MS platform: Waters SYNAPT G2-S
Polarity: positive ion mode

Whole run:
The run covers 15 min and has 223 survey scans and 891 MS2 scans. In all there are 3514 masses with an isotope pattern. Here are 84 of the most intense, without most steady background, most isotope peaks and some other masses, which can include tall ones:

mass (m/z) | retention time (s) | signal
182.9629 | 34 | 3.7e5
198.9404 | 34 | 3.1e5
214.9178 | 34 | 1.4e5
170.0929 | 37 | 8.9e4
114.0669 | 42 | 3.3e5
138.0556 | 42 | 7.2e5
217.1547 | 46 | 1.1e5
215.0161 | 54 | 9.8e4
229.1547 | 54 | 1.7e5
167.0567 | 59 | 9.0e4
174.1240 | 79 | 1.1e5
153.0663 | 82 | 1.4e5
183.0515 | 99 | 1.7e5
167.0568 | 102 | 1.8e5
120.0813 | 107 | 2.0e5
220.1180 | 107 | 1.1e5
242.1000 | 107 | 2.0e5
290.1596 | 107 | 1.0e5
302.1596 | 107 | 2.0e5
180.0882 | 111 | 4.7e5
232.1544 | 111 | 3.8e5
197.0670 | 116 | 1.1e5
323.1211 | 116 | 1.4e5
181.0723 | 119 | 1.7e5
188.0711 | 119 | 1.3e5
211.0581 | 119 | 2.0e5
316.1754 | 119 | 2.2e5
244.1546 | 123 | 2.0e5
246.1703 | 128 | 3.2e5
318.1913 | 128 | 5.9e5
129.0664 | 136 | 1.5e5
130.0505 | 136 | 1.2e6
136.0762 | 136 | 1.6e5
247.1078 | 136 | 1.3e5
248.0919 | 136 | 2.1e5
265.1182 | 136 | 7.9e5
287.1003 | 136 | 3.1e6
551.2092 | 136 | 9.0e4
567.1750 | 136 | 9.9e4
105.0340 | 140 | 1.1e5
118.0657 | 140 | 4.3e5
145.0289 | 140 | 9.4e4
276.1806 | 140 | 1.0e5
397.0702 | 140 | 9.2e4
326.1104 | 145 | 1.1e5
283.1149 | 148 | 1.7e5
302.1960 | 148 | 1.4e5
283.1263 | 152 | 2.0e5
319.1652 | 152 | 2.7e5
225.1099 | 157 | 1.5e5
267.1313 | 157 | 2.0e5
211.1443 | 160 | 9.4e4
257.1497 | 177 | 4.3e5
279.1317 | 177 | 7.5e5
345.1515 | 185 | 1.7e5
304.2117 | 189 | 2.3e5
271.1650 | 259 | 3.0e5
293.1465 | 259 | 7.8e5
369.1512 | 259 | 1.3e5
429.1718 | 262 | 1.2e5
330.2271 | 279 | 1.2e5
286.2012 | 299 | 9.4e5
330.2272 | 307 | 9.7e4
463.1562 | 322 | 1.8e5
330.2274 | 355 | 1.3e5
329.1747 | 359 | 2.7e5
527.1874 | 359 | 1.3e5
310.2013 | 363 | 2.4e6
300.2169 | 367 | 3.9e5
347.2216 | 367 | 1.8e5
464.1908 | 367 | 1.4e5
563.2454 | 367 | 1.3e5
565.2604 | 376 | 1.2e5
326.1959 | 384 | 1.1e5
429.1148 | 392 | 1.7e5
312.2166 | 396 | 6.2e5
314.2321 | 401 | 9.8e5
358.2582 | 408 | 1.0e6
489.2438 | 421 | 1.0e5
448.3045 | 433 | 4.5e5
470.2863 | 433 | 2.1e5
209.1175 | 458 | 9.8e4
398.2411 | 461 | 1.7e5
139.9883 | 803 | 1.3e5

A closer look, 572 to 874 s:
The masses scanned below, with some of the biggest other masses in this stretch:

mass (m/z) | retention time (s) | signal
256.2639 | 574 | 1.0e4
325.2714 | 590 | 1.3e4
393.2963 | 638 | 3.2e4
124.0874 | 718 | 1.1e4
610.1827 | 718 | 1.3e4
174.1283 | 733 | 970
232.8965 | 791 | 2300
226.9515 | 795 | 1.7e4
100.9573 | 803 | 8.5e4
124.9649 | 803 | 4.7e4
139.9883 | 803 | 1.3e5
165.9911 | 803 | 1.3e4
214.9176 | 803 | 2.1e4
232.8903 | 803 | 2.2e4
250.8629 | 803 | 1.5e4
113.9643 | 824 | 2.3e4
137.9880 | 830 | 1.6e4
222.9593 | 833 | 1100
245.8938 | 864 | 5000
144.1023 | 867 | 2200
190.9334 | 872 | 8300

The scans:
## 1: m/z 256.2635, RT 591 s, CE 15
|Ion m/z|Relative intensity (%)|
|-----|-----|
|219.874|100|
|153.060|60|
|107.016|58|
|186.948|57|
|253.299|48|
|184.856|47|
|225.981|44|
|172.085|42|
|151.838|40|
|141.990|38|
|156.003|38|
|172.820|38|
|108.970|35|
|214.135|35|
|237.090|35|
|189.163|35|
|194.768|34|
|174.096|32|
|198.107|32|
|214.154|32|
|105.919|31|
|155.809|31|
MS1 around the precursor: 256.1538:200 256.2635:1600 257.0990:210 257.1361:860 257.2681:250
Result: Ion formula probably C16H34NO+. Much of the strong signal is not assigned to this ion. The spectrum may be mixed.

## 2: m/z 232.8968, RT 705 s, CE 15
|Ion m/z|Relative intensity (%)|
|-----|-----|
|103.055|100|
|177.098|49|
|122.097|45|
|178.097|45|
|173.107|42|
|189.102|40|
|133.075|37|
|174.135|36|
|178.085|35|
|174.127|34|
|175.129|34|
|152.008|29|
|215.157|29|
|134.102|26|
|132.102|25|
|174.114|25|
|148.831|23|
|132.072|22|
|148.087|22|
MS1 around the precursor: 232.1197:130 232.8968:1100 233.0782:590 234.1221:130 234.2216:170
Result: No annotation. The spectrum may be mixed.

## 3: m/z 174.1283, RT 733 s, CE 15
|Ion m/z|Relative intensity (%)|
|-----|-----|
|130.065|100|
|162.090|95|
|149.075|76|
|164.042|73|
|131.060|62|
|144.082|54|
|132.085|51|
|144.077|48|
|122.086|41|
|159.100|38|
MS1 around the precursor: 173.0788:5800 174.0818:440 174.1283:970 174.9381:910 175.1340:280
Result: Ion formula probably C12H16N+. Much of the strong signal is not assigned to this ion. The spectrum may be mixed.

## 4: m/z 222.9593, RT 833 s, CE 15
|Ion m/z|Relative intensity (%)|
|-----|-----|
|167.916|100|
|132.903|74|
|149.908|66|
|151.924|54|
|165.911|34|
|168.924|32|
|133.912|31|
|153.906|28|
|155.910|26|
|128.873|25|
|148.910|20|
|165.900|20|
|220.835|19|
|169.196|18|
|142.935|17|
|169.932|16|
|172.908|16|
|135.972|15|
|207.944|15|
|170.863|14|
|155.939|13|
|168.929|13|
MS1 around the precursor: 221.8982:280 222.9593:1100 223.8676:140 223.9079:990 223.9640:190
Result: Neutral losses: 3 H2O to 168.929.

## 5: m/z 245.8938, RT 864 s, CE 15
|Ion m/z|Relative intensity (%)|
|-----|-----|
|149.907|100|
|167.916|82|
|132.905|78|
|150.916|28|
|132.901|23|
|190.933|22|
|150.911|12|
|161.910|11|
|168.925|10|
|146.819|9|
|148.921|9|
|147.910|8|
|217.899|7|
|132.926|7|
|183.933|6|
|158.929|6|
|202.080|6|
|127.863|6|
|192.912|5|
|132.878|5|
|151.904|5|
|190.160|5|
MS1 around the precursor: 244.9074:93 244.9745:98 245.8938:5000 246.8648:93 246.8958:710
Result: Likely inorganic or metal-containing ion. A better scan would help confirm this. Estimated probability 0.78.

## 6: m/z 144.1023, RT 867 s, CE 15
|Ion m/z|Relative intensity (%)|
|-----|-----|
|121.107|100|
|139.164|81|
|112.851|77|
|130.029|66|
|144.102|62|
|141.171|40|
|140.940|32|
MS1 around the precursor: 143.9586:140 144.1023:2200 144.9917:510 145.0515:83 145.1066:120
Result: Ion formula probably C7H14NO2+. A better scan would help confirm this. Much of the strong signal is not assigned to this ion.

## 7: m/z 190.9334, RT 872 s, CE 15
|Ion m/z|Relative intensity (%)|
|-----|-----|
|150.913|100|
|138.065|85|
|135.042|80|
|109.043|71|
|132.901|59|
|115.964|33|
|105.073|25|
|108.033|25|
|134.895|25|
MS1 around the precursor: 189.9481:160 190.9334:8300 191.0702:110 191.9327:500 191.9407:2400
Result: Likely inorganic or metal-containing ion. A better scan would help confirm this. Estimated probability 0.78.

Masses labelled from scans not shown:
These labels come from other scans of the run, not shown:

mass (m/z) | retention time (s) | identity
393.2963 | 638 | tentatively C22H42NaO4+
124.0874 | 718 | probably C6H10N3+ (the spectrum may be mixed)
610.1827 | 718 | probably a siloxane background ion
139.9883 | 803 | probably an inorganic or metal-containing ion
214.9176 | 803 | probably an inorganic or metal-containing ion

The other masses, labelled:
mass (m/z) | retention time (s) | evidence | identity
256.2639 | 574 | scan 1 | tentatively C16H34NO+ (the spectrum may be mixed)
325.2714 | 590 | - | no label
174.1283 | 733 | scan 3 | tentatively C12H16N+ (the spectrum may be mixed)
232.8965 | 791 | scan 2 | no label
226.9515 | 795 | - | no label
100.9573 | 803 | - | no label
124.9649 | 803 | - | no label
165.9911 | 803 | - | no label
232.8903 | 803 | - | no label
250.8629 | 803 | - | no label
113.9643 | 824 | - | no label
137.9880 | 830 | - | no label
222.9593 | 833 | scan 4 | no label
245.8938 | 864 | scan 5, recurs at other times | probably an inorganic or metal-containing ion (perhaps background, or a peak's tail)
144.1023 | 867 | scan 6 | tentatively C7H14NO2+ (the spectrum may be mixed)
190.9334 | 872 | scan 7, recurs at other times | probably an inorganic or metal-containing ion (perhaps background, or a peak's tail)